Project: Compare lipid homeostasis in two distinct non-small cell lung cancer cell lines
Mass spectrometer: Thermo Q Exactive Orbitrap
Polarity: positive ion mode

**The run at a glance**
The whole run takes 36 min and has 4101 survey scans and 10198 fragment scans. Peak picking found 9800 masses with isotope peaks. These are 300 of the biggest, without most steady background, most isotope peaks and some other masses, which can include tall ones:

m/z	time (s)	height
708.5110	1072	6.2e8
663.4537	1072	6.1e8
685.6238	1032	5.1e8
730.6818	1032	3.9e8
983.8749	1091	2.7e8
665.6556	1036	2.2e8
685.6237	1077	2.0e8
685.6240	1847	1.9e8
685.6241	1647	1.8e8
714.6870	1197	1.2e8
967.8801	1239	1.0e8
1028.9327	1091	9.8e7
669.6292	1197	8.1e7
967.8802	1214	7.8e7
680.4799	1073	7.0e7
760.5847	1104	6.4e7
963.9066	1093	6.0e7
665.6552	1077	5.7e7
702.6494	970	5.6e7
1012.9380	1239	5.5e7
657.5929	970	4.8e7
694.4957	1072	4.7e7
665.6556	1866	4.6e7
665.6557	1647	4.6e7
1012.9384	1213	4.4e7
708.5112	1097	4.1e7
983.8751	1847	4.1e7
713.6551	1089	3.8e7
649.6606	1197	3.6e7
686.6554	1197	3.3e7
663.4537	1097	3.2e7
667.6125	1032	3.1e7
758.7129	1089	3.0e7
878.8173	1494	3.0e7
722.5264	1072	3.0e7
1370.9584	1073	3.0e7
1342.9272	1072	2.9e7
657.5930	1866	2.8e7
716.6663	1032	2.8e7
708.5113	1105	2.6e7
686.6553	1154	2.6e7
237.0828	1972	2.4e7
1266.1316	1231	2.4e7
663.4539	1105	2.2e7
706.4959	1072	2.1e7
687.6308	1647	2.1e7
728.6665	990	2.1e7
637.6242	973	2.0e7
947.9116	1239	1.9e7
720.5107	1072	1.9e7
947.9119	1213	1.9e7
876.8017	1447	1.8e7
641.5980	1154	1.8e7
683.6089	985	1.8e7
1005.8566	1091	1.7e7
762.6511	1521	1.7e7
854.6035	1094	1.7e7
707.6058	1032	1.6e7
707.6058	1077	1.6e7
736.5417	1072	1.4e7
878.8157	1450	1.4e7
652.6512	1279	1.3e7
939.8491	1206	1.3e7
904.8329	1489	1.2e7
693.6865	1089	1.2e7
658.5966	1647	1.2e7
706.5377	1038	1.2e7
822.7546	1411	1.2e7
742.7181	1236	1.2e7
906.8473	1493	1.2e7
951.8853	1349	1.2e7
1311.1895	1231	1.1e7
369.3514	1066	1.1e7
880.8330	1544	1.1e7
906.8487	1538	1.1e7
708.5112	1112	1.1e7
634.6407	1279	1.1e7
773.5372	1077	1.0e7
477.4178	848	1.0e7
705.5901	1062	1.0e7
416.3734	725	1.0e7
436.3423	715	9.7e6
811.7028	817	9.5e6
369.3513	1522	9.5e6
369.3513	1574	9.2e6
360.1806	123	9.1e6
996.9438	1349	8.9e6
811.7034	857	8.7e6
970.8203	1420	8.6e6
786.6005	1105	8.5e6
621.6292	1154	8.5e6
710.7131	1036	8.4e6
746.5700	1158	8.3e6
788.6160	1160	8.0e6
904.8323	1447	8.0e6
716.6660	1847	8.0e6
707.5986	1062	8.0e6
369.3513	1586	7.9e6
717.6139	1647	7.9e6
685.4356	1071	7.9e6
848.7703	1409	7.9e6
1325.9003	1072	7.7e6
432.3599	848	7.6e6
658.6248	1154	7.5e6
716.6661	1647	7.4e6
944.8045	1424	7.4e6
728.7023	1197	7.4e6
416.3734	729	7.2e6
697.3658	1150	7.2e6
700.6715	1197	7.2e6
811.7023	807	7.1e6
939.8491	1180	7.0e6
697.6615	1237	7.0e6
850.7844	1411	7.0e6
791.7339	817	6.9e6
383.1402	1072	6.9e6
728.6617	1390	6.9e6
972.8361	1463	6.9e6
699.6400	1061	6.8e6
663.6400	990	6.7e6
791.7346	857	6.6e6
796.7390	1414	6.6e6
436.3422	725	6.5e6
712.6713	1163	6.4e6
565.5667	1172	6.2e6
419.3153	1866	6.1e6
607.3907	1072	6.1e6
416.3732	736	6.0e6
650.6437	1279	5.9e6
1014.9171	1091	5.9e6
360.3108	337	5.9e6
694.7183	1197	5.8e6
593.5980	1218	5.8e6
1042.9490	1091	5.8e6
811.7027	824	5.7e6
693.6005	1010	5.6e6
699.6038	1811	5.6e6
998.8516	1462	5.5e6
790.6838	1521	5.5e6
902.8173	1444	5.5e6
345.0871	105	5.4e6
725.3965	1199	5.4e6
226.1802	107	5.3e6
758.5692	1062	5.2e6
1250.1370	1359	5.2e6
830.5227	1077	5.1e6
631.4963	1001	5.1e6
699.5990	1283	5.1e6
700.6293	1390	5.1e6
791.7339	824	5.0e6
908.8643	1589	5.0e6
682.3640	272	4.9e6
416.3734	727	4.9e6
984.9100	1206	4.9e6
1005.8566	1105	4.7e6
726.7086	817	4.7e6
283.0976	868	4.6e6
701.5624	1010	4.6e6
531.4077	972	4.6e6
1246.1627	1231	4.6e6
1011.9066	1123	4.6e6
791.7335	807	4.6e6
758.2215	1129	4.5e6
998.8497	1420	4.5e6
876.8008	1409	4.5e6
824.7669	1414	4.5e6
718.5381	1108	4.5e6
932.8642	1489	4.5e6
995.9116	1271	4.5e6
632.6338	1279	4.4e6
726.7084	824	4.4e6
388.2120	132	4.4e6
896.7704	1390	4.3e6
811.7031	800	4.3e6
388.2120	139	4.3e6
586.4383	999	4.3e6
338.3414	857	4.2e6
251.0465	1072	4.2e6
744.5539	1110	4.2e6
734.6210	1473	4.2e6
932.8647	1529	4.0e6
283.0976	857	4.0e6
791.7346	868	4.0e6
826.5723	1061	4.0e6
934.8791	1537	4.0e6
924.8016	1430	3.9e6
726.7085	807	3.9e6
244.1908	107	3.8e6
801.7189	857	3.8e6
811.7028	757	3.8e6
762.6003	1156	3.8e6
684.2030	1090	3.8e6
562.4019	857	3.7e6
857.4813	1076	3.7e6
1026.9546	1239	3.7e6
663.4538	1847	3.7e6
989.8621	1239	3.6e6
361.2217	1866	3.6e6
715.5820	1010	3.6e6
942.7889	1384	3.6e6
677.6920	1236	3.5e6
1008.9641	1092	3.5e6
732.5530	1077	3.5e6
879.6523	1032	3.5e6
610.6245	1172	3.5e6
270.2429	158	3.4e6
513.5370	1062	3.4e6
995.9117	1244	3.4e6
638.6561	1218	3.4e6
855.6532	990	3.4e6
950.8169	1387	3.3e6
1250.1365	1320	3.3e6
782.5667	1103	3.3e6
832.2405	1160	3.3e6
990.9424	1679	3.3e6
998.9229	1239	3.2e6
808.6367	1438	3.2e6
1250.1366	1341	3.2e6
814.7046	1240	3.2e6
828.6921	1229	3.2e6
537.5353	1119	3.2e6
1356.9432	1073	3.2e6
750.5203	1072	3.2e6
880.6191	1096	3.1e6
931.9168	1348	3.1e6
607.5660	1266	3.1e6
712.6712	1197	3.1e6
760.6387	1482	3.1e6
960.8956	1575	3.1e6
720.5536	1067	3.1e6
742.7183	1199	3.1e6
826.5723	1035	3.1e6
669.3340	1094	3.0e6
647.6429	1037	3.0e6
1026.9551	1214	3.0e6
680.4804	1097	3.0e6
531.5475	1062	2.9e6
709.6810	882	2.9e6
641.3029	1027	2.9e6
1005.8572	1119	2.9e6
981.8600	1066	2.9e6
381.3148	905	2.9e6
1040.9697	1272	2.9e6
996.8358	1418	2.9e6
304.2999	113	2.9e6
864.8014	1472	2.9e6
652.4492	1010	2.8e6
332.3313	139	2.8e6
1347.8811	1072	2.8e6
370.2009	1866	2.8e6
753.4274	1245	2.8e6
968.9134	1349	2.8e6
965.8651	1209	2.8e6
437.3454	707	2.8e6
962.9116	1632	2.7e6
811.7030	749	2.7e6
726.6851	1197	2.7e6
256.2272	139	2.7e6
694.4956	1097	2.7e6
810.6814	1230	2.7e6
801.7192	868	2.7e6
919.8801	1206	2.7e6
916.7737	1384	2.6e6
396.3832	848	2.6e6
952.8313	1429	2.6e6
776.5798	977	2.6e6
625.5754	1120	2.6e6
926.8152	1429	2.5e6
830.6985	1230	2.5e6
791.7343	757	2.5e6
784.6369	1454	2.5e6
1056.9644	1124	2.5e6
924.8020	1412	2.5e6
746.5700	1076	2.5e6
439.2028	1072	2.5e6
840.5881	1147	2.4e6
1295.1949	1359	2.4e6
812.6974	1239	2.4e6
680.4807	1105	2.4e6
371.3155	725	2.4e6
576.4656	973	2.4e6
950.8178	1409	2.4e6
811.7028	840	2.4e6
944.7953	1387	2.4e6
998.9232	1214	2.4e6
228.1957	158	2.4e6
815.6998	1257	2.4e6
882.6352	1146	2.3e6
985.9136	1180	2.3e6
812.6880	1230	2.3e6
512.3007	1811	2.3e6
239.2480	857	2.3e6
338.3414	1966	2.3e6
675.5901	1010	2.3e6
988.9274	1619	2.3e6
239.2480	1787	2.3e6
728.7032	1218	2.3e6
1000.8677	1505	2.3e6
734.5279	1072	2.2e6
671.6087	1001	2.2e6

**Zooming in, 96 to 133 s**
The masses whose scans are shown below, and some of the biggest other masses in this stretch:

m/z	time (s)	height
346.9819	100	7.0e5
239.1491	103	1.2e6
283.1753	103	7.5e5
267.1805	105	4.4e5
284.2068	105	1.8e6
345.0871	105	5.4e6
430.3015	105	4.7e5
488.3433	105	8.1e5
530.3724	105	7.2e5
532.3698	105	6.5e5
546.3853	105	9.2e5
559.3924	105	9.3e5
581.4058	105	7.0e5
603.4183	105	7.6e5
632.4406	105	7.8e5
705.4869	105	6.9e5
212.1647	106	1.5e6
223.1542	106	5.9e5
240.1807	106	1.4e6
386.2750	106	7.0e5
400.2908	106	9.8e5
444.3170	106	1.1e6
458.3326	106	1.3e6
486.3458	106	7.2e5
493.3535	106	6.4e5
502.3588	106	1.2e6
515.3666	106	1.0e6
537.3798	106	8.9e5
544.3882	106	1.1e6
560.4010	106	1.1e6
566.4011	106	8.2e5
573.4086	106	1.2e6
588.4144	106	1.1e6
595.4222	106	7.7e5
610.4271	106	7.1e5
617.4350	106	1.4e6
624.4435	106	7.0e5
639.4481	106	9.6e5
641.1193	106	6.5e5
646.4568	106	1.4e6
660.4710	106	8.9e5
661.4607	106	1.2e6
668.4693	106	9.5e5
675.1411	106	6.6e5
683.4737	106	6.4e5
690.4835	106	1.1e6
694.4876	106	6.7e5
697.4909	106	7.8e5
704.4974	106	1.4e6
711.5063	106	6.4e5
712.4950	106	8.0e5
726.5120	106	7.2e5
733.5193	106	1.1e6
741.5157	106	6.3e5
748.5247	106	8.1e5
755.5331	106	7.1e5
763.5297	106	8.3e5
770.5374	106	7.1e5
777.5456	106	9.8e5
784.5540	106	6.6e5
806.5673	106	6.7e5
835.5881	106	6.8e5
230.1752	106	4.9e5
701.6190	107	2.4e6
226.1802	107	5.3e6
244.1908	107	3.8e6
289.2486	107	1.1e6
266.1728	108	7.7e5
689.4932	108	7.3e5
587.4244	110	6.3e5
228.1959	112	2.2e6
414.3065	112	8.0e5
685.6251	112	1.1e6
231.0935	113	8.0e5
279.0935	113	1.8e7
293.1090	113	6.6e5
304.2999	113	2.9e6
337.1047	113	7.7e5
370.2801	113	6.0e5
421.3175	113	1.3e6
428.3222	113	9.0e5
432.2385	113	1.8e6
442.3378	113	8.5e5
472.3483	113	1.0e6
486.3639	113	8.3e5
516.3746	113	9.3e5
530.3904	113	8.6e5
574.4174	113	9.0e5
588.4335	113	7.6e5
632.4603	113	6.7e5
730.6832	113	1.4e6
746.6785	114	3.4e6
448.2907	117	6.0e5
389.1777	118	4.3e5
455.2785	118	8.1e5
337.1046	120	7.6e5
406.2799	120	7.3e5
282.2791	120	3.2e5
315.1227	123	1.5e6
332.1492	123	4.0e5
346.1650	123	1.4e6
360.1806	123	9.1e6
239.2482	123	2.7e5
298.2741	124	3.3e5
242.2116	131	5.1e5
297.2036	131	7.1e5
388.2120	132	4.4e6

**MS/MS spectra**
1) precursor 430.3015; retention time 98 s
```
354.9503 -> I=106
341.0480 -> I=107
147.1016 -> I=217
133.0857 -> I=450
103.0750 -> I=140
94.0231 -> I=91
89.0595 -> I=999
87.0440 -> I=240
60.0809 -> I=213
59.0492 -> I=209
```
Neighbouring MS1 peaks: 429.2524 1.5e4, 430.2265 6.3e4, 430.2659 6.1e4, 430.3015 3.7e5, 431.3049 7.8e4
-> Ion formula C19H44NO9+; adduct and structure open. Estimated probability 0.99. Likely class: Organooxygen compounds.
Peaks: 147.1016 = C7H15O3+; 133.0857 = C6H13O3+; 103.0750 = C5H11O2+; 89.0595 = C4H9O2+; 87.0440 = C4H7O2+; 59.0492 = C3H7O+

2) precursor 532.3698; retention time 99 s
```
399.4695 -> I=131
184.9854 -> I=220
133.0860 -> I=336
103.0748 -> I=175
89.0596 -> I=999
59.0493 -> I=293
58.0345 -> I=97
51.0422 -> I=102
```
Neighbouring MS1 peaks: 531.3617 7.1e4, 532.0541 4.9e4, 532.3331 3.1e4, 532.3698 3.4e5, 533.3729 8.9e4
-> Ion C24H54NO11+, likely [M+NH4]+ of C24H50O11; structure open. Estimated probability 0.85.
Peaks: 133.0860 = C6H13O3+; 103.0748 = C5H11O2+; 89.0596 = C4H9O2+; 59.0493 = C3H7O+
Candidates for C24H50O11 [M+NH4]+, with the chance of each: 0.17 COCCOCCOCCOCCOCCOCCOCCOCCOCCOCCOC(C)C; 0.83 other

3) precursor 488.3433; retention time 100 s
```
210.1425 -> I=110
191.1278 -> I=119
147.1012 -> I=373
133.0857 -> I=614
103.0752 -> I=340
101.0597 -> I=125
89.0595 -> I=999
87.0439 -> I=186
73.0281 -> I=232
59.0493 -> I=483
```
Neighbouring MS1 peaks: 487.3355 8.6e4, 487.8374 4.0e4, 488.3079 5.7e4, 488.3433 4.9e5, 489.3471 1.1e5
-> Ion C22H50NO10+, likely [M+NH4]+ of C22H46O10; structure open. Estimated probability 0.98.
Peaks: 191.1278 = C9H19O4+; 147.1012 = C7H15O3+; 133.0857 = C6H13O3+; 103.0752 = C5H11O2+; 101.0597 = C5H9O2+; 89.0595 = C4H9O2+; 87.0439 = C4H7O2+; 73.0281 = C3H5O2+; 59.0493 = C3H7O+
Candidates for C22H46O10 [M+NH4]+, with the chance of each: 0.28 CCCOCCOCCOCCOCCOCCOCCOCCOCCOCCOC; 0.11 COCCOCCOCCOCCOCCOCCOCCOCCOCCOC(C)C; 0.61 other

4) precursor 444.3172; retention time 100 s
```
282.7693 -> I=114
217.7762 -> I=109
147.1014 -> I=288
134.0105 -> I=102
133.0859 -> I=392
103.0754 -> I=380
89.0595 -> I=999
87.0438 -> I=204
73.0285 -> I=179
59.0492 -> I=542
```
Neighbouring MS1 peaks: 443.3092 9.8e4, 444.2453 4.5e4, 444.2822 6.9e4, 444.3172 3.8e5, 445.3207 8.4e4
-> Ion C20H46NO9+, likely [M+NH4]+ of C20H42O9; structure open. Estimated probability 0.96.
Peaks: 147.1014 = C7H15O3+; 133.0859 = C6H13O3+; 103.0754 = C5H11O2+; 89.0595 = C4H9O2+; 87.0438 = C4H7O2+; 73.0285 = C3H5O2+; 59.0492 = C3H7O+

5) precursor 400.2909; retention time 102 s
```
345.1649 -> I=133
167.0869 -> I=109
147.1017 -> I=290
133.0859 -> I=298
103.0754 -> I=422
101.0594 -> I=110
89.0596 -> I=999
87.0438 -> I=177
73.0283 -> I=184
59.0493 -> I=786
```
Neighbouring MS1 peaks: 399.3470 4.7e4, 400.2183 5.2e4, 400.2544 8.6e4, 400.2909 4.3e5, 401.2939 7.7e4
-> Ion C18H42NO8+, likely [M+NH4]+ of C18H38O8; structure open. Estimated probability 0.96.
Peaks: 147.1017 = C7H15O3+; 133.0859 = C6H13O3+; 103.0754 = C5H11O2+; 101.0594 = C5H9O2+; 89.0596 = C4H9O2+; 87.0438 = C4H7O2+; 73.0283 = C3H5O2+; 59.0493 = C3H7O+

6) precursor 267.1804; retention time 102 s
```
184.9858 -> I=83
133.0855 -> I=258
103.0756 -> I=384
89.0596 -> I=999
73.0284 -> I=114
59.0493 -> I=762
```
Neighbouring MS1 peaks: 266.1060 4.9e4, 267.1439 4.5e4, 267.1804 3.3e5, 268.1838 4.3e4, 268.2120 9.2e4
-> Ion C12H27O6+, likely [M+H]+ of C12H26O6; structure open. Estimated probability 0.98.
Peaks: 133.0855 = C6H13O3+ loss of C6H14O3; 103.0756 = C5H11O2+ loss of C7H16O4; 89.0596 = C4H9O2+ loss of C8H18O4; 73.0284 = C3H5O2+; 59.0493 = C3H7O+
Candidates for C12H26O6 [M+H]+, with the chance of each: 0.08 CC(O)COCCOCCOCCOCC(C)O; 0.05 CC(CO)OCCOCCOCCOC(C)CO; 0.05 OCCCOCCOCCOCCOCCCO; 0.04 CC(CO)OCC(C)OCCOCCOCCO (in silico); 0.03 CC(O)COC(C)COCCOCCOCCO (in silico); 0.75 other

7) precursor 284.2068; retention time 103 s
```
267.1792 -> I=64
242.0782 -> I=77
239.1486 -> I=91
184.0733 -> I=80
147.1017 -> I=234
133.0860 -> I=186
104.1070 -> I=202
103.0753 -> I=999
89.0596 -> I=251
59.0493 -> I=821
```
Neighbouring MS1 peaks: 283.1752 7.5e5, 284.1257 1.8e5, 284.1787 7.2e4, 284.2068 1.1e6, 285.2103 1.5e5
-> Appears at about the same time as scan 6, and together they fit one molecule, C12H26O6, as [M+H]+ there and [M+NH4]+ here. So this ion is probably C12H30NO6+.
Peaks: 267.1792 = C12H27O6+ loss of NH3; 239.1486 = C10H23O6+ loss of C2H7N; 147.1017 = C7H15O3+; 133.0860 = C6H13O3+; 103.0753 = C5H11O2+; 89.0596 = C4H9O2+; 59.0493 = C3H7O+

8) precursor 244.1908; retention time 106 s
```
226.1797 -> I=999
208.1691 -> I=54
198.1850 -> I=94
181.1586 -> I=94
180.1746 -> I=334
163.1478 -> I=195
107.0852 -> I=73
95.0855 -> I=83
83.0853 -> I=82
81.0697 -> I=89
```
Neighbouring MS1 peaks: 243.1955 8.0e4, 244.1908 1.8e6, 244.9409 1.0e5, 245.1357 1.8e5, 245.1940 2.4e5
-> Ion C13H26NO3+, likely [M+H]+ of C13H25NO3; structure open. Estimated probability 0.99.
Peaks: 226.1797 = C13H24NO2+ loss of H2O; 208.1691 = C13H22NO+ loss of 2 H2O; 198.1850 = C12H24NO+ loss of CH2O2; 181.1586 = C12H21O+ loss of CH5NO2; 180.1746 = C12H22N+ loss of CH2O2 + H2O; 163.1478 = C12H19+; 107.0852 = C8H11+; 95.0855 = C7H11+ loss of C6H15NO3; 83.0853 = C6H11+ loss of C7H15NO3; 81.0697 = C6H9+ loss of C7H17NO3
Candidates for C13H25NO3 [M+H]+, with the chance of each: 0.21 13-amino-13-oxotridecanoic acid, NC(=O)CCCCCCCCCCCC(=O)O (in silico); 0.79 other

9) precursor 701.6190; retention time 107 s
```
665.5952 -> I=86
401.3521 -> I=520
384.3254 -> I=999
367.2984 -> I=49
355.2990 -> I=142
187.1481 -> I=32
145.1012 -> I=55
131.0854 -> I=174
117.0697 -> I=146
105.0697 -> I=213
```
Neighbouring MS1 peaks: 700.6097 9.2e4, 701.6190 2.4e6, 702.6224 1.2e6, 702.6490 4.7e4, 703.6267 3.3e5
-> Tentatively CCCCCCC(O)CCCCCCCCCCC(=O)NCc1cccc(CNC(=O)CCCCCCCCCCC(O)CCCCCC)c1 or a related isomer (C44H80N2O4, [M+H]+). Estimated probability 0.54. Likely class: Fatty Acyls.
Peaks: 665.5952 = C44H77N2O2+ loss of 2 H2O; 401.3521 = C26H45N2O+; 384.3254 = C26H42NO+; 367.2984 = C26H39O+; 355.2990 = C25H39O+; 145.1012 = C11H13+; 131.0854 = C10H11+; 117.0697 = C9H9+; 105.0697 = C8H9+

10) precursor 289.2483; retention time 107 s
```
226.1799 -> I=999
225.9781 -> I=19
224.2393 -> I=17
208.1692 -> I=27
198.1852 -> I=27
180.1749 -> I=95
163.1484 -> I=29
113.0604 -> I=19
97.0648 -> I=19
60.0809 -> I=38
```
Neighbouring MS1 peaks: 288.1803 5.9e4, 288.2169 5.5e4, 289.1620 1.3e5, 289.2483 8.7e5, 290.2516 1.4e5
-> Ion formula probably C15H33N2O3+. Estimated probability 0.61.
Peaks: 226.1799 = C13H24NO2+; 180.1749 = C12H22N+

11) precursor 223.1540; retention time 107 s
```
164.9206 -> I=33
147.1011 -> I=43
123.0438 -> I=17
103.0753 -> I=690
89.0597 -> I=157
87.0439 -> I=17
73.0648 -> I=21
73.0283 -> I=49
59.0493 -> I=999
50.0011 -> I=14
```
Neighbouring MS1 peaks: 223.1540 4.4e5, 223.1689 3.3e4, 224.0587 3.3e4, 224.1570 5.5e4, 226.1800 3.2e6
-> Likely Tetraglyme, COCCOCCOCCOCCOC or a close isomer (C10H22O5, [M+H]+). Estimated probability 0.71.
Peaks: 147.1011 = C7H15O3+ loss of C3H8O2; 103.0753 = C5H11O2+ loss of C5H12O3; 89.0597 = C4H9O2+ loss of C6H14O3; 73.0283 = C3H5O2+; 59.0493 = C3H7O+ loss of C7H16O4
Candidates for C10H22O5 [M+H]+, with the chance of each: 0.38 Tetraglyme, COCCOCCOCCOCCOC; 0.04 CC(O)COC(C)COCCOCCO (in silico); 0.58 other

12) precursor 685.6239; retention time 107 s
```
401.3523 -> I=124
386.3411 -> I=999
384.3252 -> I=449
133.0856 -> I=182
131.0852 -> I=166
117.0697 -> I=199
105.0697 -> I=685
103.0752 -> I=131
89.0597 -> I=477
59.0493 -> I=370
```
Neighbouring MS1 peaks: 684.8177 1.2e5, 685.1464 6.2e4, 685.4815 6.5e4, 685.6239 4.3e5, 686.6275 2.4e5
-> Ion C44H81N2O3+, likely [M+H]+ of C44H80N2O3; structure open. Estimated probability 0.79.
Peaks: 401.3523 = C26H45N2O+; 386.3411 = C26H44NO+; 384.3252 = C26H42NO+; 131.0852 = C10H11+; 117.0697 = C9H9+; 105.0697 = C8H9+; 103.0752 = C5H11O2+; 59.0493 = C3H7O+

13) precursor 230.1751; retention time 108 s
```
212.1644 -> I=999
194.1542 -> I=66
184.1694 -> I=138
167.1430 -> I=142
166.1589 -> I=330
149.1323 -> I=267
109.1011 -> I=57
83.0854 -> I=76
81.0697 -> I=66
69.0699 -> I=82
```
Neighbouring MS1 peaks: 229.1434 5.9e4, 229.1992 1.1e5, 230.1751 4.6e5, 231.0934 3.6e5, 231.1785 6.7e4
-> Ion C12H24NO3+, likely [M+H]+ of C12H23NO3; structure open. Estimated probability 0.98. Likely class: Fatty Acyls.
Peaks: 212.1644 = C12H22NO2+ loss of H2O; 194.1542 = C12H20NO+ loss of 2 H2O; 184.1694 = C11H22NO+ loss of CH2O2; 167.1430 = C11H19O+ loss of CH5NO2; 166.1589 = C11H20N+ loss of CH2O2 + H2O; 149.1323 = C11H17+; 109.1011 = C8H13+ loss of C4H11NO3; 83.0854 = C6H11+ loss of C6H13NO3; 81.0697 = C6H9+ loss of C6H15NO3; 69.0699 = C5H9+ loss of C7H15NO3
Candidates for C12H23NO3 [M+H]+, with the chance of each: 0.21 12-amino-12-oxododecanoic acid, NC(=O)CCCCCCCCCCC(=O)O (in silico); 0.79 other

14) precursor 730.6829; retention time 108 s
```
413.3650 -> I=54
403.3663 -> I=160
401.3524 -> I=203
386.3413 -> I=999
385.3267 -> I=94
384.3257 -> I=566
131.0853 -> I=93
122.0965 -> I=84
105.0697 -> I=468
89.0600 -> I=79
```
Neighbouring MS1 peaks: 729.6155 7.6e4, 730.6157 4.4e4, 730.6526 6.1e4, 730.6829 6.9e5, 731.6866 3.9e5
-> Tentative formulas, best first: C44H93NO4P+, score 0.45. By mass alone: 131.0853 C10H11+, 122.0965 C8H12N+, 105.0697 C8H9+, 89.0600 C4H9O2+.

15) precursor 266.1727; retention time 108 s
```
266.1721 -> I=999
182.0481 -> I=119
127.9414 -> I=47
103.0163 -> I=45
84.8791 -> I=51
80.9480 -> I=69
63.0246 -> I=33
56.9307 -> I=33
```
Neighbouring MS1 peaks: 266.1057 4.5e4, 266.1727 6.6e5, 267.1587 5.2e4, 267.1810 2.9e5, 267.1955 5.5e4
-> Appears at about the same time as scan 8, and the two masses fit one molecule, C13H25NO3, as [M+H]+ there and [M+Na]+ here. The ion is then C13H25NNaO3+.

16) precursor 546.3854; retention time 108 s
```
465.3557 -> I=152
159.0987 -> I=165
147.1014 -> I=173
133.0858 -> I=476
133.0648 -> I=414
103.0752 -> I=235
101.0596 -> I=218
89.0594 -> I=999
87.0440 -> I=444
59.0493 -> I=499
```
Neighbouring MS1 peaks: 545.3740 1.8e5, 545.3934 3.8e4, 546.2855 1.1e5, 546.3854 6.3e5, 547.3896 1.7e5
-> Ion formula probably C25H56NO11+. Estimated probability 0.61.
Peaks: 147.1014 = C7H15O3+; 133.0858 = C6H13O3+; 133.0648 = C9H9O+; 103.0752 = C5H11O2+; 101.0596 = C5H9O2+; 89.0594 = C4H9O2+; 87.0440 = C4H7O2+; 59.0493 = C3H7O+
Candidates for C25H52O11 [M+NH4]+, with the chance of each: 0.24 CCCCOCCOCCOCCOCCOCCOCCOCCOCCOCCOCCOC; 0.76 other

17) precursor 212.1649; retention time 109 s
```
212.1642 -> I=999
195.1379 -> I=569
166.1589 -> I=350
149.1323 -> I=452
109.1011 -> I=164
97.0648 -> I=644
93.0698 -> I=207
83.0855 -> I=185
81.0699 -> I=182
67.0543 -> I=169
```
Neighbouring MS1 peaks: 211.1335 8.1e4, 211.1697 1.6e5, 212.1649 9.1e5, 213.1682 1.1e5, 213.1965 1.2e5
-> Comes out with scan 13, and together they fit one molecule, C12H23NO3, as [M+H]+ there and [M+H-H2O]+ here. So this ion is probably C12H22NO2+.
Peaks: 212.1642 = C12H22NO2+ precursor; 195.1379 = C12H19O2+ loss of NH3; 166.1589 = C11H20N+ loss of CH2O2; 149.1323 = C11H17+ loss of CH5NO2; 109.1011 = C8H13+ loss of C4H9NO2; 97.0648 = C6H9O+ loss of C6H13NO; 93.0698 = C7H9+ loss of C5H13NO2; 83.0855 = C6H11+ loss of C6H11NO2; 81.0699 = C6H9+ loss of C6H13NO2; 67.0543 = C5H7+ loss of C7H15NO2

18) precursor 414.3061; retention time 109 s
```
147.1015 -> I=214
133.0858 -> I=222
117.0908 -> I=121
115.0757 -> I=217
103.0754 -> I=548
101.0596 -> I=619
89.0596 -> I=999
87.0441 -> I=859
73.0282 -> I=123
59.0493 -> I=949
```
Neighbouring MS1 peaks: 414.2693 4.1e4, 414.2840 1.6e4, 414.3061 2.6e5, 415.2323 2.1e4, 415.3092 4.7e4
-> Ion C19H44NO8+, likely [M+NH4]+ of C19H40O8; structure open. Estimated probability 0.94.
Peaks: 147.1015 = C7H15O3+; 133.0858 = C6H13O3+; 117.0908 = C6H13O2+; 115.0757 = C6H11O2+; 103.0754 = C5H11O2+; 101.0596 = C5H9O2+; 89.0596 = C4H9O2+; 87.0441 = C4H7O2+; 73.0282 = C3H5O2+; 59.0493 = C3H7O+
Candidates for C19H40O8 [M+NH4]+, with the chance of each: 0.08 CC(CO)OCC(C)OCC(C)OCC(C)OCC(C)OCCOCCO (in silico); 0.03 CC(O)COC(C)COC(C)COC(C)COC(C)COCCOCCO (in silico); 0.89 other

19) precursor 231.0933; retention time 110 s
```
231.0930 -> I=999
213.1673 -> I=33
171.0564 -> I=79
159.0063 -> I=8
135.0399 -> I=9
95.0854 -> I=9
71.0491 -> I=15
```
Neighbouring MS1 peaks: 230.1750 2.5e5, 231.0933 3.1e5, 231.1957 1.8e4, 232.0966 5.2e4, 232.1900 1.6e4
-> By mass alone: 71.0491 C4H7O+.

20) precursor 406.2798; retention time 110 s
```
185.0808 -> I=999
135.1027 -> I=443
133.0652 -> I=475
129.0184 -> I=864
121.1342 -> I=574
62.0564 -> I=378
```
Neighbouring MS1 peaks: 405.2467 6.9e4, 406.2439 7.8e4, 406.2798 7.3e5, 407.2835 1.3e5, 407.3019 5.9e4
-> Ion C20H40NO7+, likely [M+NH4]+ of C20H36O7; structure open. This scan alone may not settle the call. Estimated probability 0.93.
Peaks: 185.0808 = C9H13O4+; 133.0652 = C9H9O+; 129.0184 = C5H5O4+
Candidates for C20H36O7 [M+NH4]+, with the chance of each: 0.25 CCCCCCOC(=O)C(O)(CC(=O)OCCCC)CC(=O)OCCCC; 0.13 CCCCCCOC(=O)CC(O)(CC(=O)OCCCC)C(=O)OCCCC (in silico); 0.03 tributyl 2-ethoxypropane-1,2,3-tricarboxylate, CCCCOC(=O)CC(CC(=O)OCCCC)(OCC)C(=O)OCCCC; 0.59 other

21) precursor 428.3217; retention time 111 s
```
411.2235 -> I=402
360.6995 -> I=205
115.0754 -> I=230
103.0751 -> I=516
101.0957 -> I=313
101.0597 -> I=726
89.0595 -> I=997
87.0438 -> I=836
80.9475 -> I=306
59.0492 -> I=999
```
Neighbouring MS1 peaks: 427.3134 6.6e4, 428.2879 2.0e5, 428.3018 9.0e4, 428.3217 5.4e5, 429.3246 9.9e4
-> Ion formula probably C20H46NO8+. The call may need more than this one scan. Estimated probability 0.61.
Peaks: 115.0754 = C6H11O2+; 103.0751 = C5H11O2+; 101.0957 = C6H13O+; 101.0597 = C5H9O2+; 89.0595 = C4H9O2+; 87.0438 = C4H7O2+; 59.0492 = C3H7O+

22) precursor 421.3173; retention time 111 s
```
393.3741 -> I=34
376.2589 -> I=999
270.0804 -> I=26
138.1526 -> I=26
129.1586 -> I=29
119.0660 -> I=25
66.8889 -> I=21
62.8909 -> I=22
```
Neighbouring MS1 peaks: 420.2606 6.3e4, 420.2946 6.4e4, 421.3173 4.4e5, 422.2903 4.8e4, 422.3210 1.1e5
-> Tentative formulas, best first: C23H41N4O3+, score 0.25. Mass differences fit C2H7N to 376.2589.

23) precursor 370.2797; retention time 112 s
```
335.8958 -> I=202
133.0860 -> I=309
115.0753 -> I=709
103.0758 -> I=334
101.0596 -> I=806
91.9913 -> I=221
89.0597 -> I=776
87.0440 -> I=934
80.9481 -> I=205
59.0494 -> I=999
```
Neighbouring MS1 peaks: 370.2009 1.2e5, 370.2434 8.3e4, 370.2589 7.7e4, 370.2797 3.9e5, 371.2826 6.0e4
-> Ion formula probably C17H40NO7+. The call may need more than this one scan. Estimated probability 0.67.
Peaks: 133.0860 = C6H13O3+; 115.0753 = C6H11O2+; 103.0758 = C5H11O2+; 101.0596 = C5H9O2+; 89.0597 = C4H9O2+; 87.0440 = C4H7O2+; 59.0494 = C3H7O+

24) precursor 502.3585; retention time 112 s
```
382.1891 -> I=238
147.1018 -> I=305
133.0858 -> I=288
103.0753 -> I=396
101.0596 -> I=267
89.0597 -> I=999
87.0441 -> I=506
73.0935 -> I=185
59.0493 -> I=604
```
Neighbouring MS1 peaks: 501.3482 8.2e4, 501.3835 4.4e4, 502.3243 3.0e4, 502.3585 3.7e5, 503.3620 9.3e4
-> Ion C23H52NO10+, likely [M+NH4]+ of C23H48O10; structure open. Estimated probability 0.95.
Peaks: 147.1018 = C7H15O3+; 133.0858 = C6H13O3+; 103.0753 = C5H11O2+; 101.0596 = C5H9O2+; 89.0597 = C4H9O2+; 87.0441 = C4H7O2+; 59.0493 = C3H7O+
Candidates for C23H48O10 [M+NH4]+, with the chance of each: 0.45 CCCCOCCOCCOCCOCCOCCOCCOCCOCCOCCOC; 0.03 CCCCCOCCOCCOCCOCCOCCOCCOCCOCCOCCO; 0.52 other

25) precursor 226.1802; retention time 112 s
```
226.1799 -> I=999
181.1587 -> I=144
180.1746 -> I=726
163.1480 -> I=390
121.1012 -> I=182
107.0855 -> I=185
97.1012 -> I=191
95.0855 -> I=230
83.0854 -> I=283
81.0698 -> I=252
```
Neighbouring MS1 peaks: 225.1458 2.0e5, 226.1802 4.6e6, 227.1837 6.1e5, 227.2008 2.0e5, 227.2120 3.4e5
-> Elutes with scan 8, and together they fit one molecule, C13H25NO3, as [M+H]+ there and [M+H-H2O]+ here. The ion is then C13H24NO2+.
Peaks: 226.1799 = C13H24NO2+ precursor; 181.1587 = C12H21O+ loss of CH3NO; 180.1746 = C12H22N+ loss of CH2O2; 163.1480 = C12H19+ loss of CH5NO2; 121.1012 = C9H13+ loss of C4H11NO2; 107.0855 = C8H11+ loss of C5H13NO2; 97.1012 = C7H13+ loss of C6H11NO2; 95.0855 = C7H11+ loss of C6H13NO2; 83.0854 = C6H11+ loss of C7H13NO2; 81.0698 = C6H9+ loss of C7H15NO2

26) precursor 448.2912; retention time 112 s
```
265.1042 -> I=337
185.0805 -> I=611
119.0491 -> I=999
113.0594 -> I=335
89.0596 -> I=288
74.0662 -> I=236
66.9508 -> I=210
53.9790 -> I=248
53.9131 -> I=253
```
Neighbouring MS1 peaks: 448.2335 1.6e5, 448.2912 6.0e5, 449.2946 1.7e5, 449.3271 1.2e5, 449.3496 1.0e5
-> By mass alone: 113.0594 C6H9O2+, 89.0596 C4H9O2+. Commonly read as 89.0596 (polyethylene glycol unit), though other structures fit.

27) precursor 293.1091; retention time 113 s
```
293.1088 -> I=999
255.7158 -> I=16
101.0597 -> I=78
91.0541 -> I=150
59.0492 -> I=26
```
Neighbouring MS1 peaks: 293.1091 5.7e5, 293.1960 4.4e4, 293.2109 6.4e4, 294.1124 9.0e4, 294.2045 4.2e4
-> [M+H]+ of C19H17OP, probably Benzyldiphenylphosphine oxide, O=P(Cc1ccccc1)(c1ccccc1)c1ccccc1.

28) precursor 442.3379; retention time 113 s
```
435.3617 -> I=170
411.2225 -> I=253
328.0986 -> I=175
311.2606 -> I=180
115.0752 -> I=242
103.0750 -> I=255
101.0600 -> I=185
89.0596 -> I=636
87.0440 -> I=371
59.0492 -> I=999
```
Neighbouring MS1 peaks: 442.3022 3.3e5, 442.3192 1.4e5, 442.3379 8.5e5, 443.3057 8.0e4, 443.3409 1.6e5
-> By mass alone: 115.0752 C6H11O2+, 103.0750 C5H11O2+, 101.0600 C5H9O2+, 89.0596 C4H9O2+, 87.0440 C4H7O2+, 59.0492 C3H7O+. Commonly read as 89.0596 (polyethylene glycol unit), though other structures fit.

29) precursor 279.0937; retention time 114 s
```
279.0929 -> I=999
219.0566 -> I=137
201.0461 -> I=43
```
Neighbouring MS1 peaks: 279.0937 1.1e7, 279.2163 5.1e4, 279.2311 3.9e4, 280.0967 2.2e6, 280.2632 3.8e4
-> Ion formula C18H16OP+; adduct and structure open.

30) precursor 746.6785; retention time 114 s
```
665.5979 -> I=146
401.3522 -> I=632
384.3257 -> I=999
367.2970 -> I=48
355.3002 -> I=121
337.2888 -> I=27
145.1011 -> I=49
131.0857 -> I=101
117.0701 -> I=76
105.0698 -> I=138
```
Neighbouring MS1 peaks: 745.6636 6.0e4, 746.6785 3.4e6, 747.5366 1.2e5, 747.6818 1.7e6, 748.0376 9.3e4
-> Tentative formulas, best first: C44H93NO5P+, score 0.58. Assuming C44H93NO5P+: assigned product ions: 665.5979 C42H82O3P+, 367.2970 C19H44O4P+, 355.3002 C25H39O+, 145.1011 C11H13+, 131.0857 C10H11+, 117.0701 C9H9+, 105.0698 C8H9+.

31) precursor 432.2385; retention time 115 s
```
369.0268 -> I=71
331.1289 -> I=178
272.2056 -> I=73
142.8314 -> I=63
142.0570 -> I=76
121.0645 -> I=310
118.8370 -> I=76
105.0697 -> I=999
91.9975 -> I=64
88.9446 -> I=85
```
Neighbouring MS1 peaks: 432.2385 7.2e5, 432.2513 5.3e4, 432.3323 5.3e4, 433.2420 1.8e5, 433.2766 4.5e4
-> Ion C24H34NO6+, likely [M+NH4]+ of C24H30O6; structure open. This scan alone may not settle the call. Estimated probability 0.92.
Peaks: 121.0645 = C8H9O+; 105.0697 = C8H9+

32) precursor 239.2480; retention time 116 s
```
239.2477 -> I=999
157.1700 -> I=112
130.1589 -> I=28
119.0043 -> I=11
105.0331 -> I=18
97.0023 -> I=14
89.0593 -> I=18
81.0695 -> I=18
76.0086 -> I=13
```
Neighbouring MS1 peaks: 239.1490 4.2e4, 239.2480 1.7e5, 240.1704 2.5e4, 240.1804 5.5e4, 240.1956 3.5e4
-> Ion formula probably C15H31N2+. Estimated probability 0.67.
Peaks: 239.2477 = C15H31N2+ precursor; 157.1700 = C9H21N2+ loss of C6H10; 130.1589 = C8H20N+ loss of C7H11N; 81.0695 = C6H9+ loss of C9H22N2

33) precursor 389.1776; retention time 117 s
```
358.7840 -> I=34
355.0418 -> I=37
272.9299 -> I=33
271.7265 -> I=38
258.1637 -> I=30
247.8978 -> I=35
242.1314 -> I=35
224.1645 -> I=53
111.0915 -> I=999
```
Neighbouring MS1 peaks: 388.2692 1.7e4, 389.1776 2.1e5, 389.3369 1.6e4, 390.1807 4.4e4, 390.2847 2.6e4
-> Ion formula probably C22H27O6+. What was isolated is the M+2 isotope of that ion.

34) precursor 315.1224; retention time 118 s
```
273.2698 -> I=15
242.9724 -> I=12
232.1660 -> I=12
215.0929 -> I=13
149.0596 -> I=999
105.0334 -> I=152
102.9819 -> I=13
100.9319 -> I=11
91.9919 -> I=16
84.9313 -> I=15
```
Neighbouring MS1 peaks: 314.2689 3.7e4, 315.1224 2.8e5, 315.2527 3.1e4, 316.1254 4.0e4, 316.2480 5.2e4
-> [M+H]+ of C18H18O5, probably Diethylene glycol dibenzoate, O=C(OCCOCCOC(=O)c1ccccc1)c1ccccc1. Estimated probability 0.72.
Peaks: 149.0596 = C9H9O2+ loss of C9H10O3; 105.0334 = C7H5O+ benzoyl
Candidates for C18H18O5 [M+H]+, with the chance of each: 0.72 Diethylene glycol dibenzoate, O=C(OCCOCCOC(=O)c1ccccc1)c1ccccc1; 0.28 other

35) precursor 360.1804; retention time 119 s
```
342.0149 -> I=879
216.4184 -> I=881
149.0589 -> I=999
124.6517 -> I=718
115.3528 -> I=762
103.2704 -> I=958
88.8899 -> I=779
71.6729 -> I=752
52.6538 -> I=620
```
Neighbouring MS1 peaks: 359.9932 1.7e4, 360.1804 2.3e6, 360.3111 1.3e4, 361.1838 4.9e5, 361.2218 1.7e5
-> Ion formula probably C20H26NO5+. Some main peaks are unassigned, so the spectrum may be mixed.

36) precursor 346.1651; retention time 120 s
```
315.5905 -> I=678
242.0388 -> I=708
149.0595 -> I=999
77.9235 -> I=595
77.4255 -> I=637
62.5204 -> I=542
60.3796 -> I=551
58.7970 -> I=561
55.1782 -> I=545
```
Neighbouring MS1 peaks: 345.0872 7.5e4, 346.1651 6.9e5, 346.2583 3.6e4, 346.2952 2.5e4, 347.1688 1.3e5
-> Ion formula probably C19H24NO5+. This scan alone may not settle the call. Some main peaks are unassigned, so the spectrum may be mixed.

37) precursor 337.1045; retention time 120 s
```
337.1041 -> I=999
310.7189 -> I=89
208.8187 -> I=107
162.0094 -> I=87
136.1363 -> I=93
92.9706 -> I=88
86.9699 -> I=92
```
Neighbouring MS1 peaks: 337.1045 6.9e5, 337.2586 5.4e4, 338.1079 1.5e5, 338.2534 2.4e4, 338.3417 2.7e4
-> Ion formula probably C18H18NaO5+. Another ion of the same compound would help confirm this.

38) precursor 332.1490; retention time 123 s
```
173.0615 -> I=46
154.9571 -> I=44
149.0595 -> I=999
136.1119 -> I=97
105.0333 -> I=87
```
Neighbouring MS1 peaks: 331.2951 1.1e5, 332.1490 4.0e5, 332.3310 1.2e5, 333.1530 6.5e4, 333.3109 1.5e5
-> Appears at about the same time as scan 34, and together they fit one molecule, C18H18O5, as [M+H]+ there and [M+NH4]+ here. So this ion is probably C18H22NO5+.
Peaks: 149.0595 = C9H9O2+ loss of C9H13NO3; 136.1119 = C9H14N+ loss of C9H8O5; 105.0333 = C7H5O+

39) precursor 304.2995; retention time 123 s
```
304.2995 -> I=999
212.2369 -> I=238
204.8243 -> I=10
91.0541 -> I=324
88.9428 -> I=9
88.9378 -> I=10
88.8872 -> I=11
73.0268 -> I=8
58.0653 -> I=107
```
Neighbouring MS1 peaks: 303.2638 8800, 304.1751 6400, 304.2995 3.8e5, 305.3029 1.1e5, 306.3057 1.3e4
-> [M]+ of C21H38N: Benzododecinium, CCCCCCCCCCCC[N+](C)(C)Cc1ccccc1, or an isomer much like it. Estimated probability 0.96.
Peaks: 304.2995 = C21H38N+ precursor; 212.2369 = C14H30N+ loss of C7H8; 91.0541 = C7H7+; 58.0653 = C3H8N+

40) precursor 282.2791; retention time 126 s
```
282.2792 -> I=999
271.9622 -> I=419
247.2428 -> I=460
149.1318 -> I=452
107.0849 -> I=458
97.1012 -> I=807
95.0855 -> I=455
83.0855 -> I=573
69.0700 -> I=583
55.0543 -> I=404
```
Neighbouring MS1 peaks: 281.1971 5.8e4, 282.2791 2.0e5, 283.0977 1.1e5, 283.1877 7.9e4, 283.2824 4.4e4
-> Ion formula C18H36NO+; adduct and structure open. Estimated probability 0.97.
Peaks: 282.2792 = C18H36NO+ precursor; 149.1318 = C11H17+; 107.0849 = C8H11+; 97.1012 = C7H13+ loss of C11H23NO; 95.0855 = C7H11+ loss of C11H25NO; 83.0855 = C6H11+ loss of C12H25NO; 69.0700 = C5H9+; 55.0543 = C4H7+

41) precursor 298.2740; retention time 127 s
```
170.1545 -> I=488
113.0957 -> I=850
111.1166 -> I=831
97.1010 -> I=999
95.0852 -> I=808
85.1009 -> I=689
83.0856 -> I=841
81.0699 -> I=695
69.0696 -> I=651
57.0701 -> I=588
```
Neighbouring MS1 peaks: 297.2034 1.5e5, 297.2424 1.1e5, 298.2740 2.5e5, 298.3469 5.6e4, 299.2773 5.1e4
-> Ion formula C18H36NO2+; adduct and structure open. Estimated probability 1.00.
Peaks: 170.1545 = C10H20NO+ loss of C8H16O; 113.0957 = C7H13O+ loss of C11H23NO; 111.1166 = C8H15+ loss of C10H21NO2; 97.1010 = C7H13+; 95.0852 = C7H11+; 85.1009 = C6H13+; 83.0856 = C6H11+; 81.0699 = C6H9+; 69.0696 = C5H9+; 57.0701 = C4H9+

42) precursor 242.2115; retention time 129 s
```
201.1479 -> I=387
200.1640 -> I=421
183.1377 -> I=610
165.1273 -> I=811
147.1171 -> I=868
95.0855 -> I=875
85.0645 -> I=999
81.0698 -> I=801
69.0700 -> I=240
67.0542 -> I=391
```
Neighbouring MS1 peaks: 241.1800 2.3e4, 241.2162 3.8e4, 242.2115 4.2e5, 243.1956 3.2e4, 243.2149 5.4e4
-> Ion formula C14H28NO2+; adduct and structure open. Estimated probability 0.93.
Peaks: 200.1640 = C11H22NO2+ loss of C3H6; 183.1377 = C11H19O2+ loss of C3H9N; 165.1273 = C11H17O+; 147.1171 = C11H15+; 95.0855 = C7H11+ loss of C7H17NO2; 85.0645 = C5H9O+ loss of C9H19NO; 81.0698 = C6H9+ loss of C8H19NO2; 69.0700 = C5H9+ loss of C9H19NO2; 67.0542 = C5H7+ loss of C9H21NO2

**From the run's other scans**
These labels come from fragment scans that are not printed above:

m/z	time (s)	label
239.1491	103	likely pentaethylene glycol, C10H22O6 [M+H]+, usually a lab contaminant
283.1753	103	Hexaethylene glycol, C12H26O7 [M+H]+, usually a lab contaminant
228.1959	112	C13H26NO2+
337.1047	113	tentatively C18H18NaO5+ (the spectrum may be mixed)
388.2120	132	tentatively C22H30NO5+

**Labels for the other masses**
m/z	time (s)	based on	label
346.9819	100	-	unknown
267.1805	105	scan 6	probably C12H26O6 [M+H]+
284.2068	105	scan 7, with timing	probably [M+NH4]+ of the molecule that gives 267.1805 (C12H26O6)
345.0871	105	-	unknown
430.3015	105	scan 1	C19H44NO9+
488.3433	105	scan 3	probably C22H46O10 [M+NH4]+
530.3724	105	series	probably an ethoxylated polymer, one of a series 44.026 Da apart in neutral mass
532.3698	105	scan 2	probably C24H50O11 [M+NH4]+
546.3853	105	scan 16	tentatively C25H56NO11+
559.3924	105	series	probably an ethoxylated polymer, one of a series 44.026 Da apart in neutral mass
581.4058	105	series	probably an ethoxylated polymer, one of a series 44.026 Da apart in neutral mass
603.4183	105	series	probably an ethoxylated polymer, one of a series 44.026 Da apart in neutral mass
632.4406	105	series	probably an ethoxylated polymer, one of a series 44.026 Da apart in neutral mass
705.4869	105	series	probably an ethoxylated polymer, one of a series 44.026 Da apart in neutral mass
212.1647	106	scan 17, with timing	probably [M+H-H2O]+ of the molecule that gives 230.1752 (C12H23NO3)
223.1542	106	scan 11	likely Tetraglyme or an isomer, C10H22O5 [M+H]+, usually a lab contaminant
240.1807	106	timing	probably [M+NH4]+ of the molecule that gives 223.1542 (likely Tetraglyme or an isomer), usually a lab contaminant
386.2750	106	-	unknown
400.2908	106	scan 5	probably C18H38O8 [M+NH4]+, in a PEG-type series, so probably a contaminant
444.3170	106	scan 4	probably C20H42O9 [M+NH4]+, in a PEG-type series, so probably a contaminant
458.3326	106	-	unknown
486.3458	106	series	probably an ethoxylated polymer, one of a series 44.026 Da apart in neutral mass
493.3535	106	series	probably an ethoxylated polymer, one of a series 44.026 Da apart in neutral mass
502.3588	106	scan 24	probably C23H48O10 [M+NH4]+
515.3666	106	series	probably an ethoxylated polymer, one of a series 44.026 Da apart in neutral mass
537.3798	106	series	probably an ethoxylated polymer, one of a series 44.026 Da apart in neutral mass
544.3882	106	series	probably an ethoxylated polymer, one of a series 44.026 Da apart in neutral mass
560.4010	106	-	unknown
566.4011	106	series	probably an ethoxylated polymer, one of a series 44.026 Da apart in neutral mass
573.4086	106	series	probably an ethoxylated polymer, one of a series 44.026 Da apart in neutral mass
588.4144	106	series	probably an ethoxylated polymer, one of a series 44.026 Da apart in neutral mass
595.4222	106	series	probably an ethoxylated polymer, one of a series 44.026 Da apart in neutral mass
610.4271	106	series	probably an ethoxylated polymer, one of a series 44.026 Da apart in neutral mass
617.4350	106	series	probably an ethoxylated polymer, one of a series 44.026 Da apart in neutral mass
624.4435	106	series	probably an ethoxylated polymer, one of a series 44.026 Da apart in neutral mass
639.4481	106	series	probably an ethoxylated polymer, one of a series 44.026 Da apart in neutral mass
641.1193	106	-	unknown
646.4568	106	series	probably an ethoxylated polymer, one of a series 44.026 Da apart in neutral mass
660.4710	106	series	probably an ethoxylated polymer, one of a series 44.026 Da apart in neutral mass
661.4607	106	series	probably an ethoxylated polymer, one of a series 44.026 Da apart in neutral mass
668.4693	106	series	probably an ethoxylated polymer, one of a series 44.026 Da apart in neutral mass
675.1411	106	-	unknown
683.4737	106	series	probably an ethoxylated polymer, one of a series 44.026 Da apart in neutral mass
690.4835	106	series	probably an ethoxylated polymer, one of a series 44.026 Da apart in neutral mass
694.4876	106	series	probably an ethoxylated polymer, one of a series 44.026 Da apart in neutral mass
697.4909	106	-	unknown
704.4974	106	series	probably an ethoxylated polymer, one of a series 44.026 Da apart in neutral mass
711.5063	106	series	probably an ethoxylated polymer, one of a series 44.026 Da apart in neutral mass
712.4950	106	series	probably an ethoxylated polymer, one of a series 44.026 Da apart in neutral mass
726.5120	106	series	probably an ethoxylated polymer, one of a series 44.026 Da apart in neutral mass
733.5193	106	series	probably an ethoxylated polymer, one of a series 44.026 Da apart in neutral mass
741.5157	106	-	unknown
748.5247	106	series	probably an ethoxylated polymer, one of a series 44.026 Da apart in neutral mass
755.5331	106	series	probably an ethoxylated polymer, one of a series 44.026 Da apart in neutral mass
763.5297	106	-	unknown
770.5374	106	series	probably an ethoxylated polymer, one of a series 44.026 Da apart in neutral mass
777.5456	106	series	probably an ethoxylated polymer, one of a series 44.026 Da apart in neutral mass
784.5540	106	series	probably an ethoxylated polymer, one of a series 44.026 Da apart in neutral mass
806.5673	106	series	probably an ethoxylated polymer, one of a series 44.026 Da apart in neutral mass
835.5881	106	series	probably an ethoxylated polymer, one of a series 44.026 Da apart in neutral mass
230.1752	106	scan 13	probably C12H23NO3 [M+H]+
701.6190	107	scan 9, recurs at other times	tentatively CCCCCCC(O)CCCCCCCCCCC(=O)NCc1cccc(CNC(=O)CCCCCCCCCCC(O)CCCCCC)c1 or an isomer, C44H80N2O4 [M+H]+, usually a lab contaminant (perhaps background, or a peak's tail)
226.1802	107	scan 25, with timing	probably [M+H-H2O]+ of the molecule that gives 244.1908 (C13H25NO3)
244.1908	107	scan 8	probably C13H25NO3 [M+H]+
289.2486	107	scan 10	tentatively C15H33N2O3+
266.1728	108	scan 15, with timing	probably [M+Na]+ of the molecule that gives 244.1908 (C13H25NO3)
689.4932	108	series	probably an ethoxylated polymer, one of a series 44.026 Da apart in neutral mass
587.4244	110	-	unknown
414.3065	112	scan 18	probably C19H40O8 [M+NH4]+
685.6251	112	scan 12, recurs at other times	probably C44H80N2O3 [M+H]+ (perhaps background, or a peak's tail)
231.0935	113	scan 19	unknown
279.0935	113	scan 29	probably C18H16OP+
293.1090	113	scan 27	likely Benzyldiphenylphosphine oxide, C19H17OP [M+H]+, usually a lab contaminant
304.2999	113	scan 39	Benzododecinium or an isomer, C21H38N [M]+, usually a lab contaminant
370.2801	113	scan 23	tentatively C17H40NO7+
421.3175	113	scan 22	unknown
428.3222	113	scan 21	tentatively C20H46NO8+
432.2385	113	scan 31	probably C24H30O6 [M+NH4]+
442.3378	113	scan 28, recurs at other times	unknown (perhaps background, or a peak's tail)
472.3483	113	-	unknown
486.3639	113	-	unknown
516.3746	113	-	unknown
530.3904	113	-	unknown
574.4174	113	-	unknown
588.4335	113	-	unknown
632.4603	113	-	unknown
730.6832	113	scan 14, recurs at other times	unknown (perhaps background, or a peak's tail)
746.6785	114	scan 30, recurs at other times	unknown (perhaps background, or a peak's tail)
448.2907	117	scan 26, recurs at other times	unknown (perhaps background, or a peak's tail)
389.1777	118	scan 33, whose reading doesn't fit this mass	unknown
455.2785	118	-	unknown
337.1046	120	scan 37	tentatively C18H18NaO5+
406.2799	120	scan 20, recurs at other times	probably C20H36O7 [M+NH4]+ (perhaps background, or a peak's tail)
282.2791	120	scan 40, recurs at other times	C18H36NO+ (perhaps background, or a peak's tail)
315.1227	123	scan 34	likely Diethylene glycol dibenzoate, C18H18O5 [M+H]+, usually a lab contaminant
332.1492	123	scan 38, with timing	probably [M+NH4]+ of the molecule that gives 315.1227 (likely Diethylene glycol dibenzoate), usually a lab contaminant
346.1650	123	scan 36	tentatively C19H24NO5+ (the spectrum may be mixed)
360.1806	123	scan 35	tentatively C20H26NO5+ (the spectrum may be mixed)
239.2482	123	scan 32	tentatively C15H31N2+
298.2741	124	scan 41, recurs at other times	C18H36NO2+ (perhaps background, or a peak's tail)
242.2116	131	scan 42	C14H28NO2+
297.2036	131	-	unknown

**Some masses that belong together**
- At 105 s, 2 masses probably come from one molecule, C12H26O6: 267.1805 [M+H]+ and 284.2068 [M+NH4]+.
- At 106 s, 2 masses probably come from one molecule, likely Tetraglyme or an isomer (C10H22O5), usually a lab contaminant: 223.1542 [M+H]+ and 240.1807 [M+NH4]+.
- At 106 s, 2 masses probably come from one molecule, C12H23NO3: 230.1752 [M+H]+ and 212.1647 [M+H-H2O]+.
- At 107 s, 3 masses probably come from one molecule, C13H25NO3: 244.1908 [M+H]+, 266.1728 [M+Na]+ and 226.1802 [M+H-H2O]+.
- At 123 s, 2 masses probably come from one molecule, likely Diethylene glycol dibenzoate (C18H18O5), usually a lab contaminant: 315.1227 [M+H]+ and 332.1492 [M+NH4]+.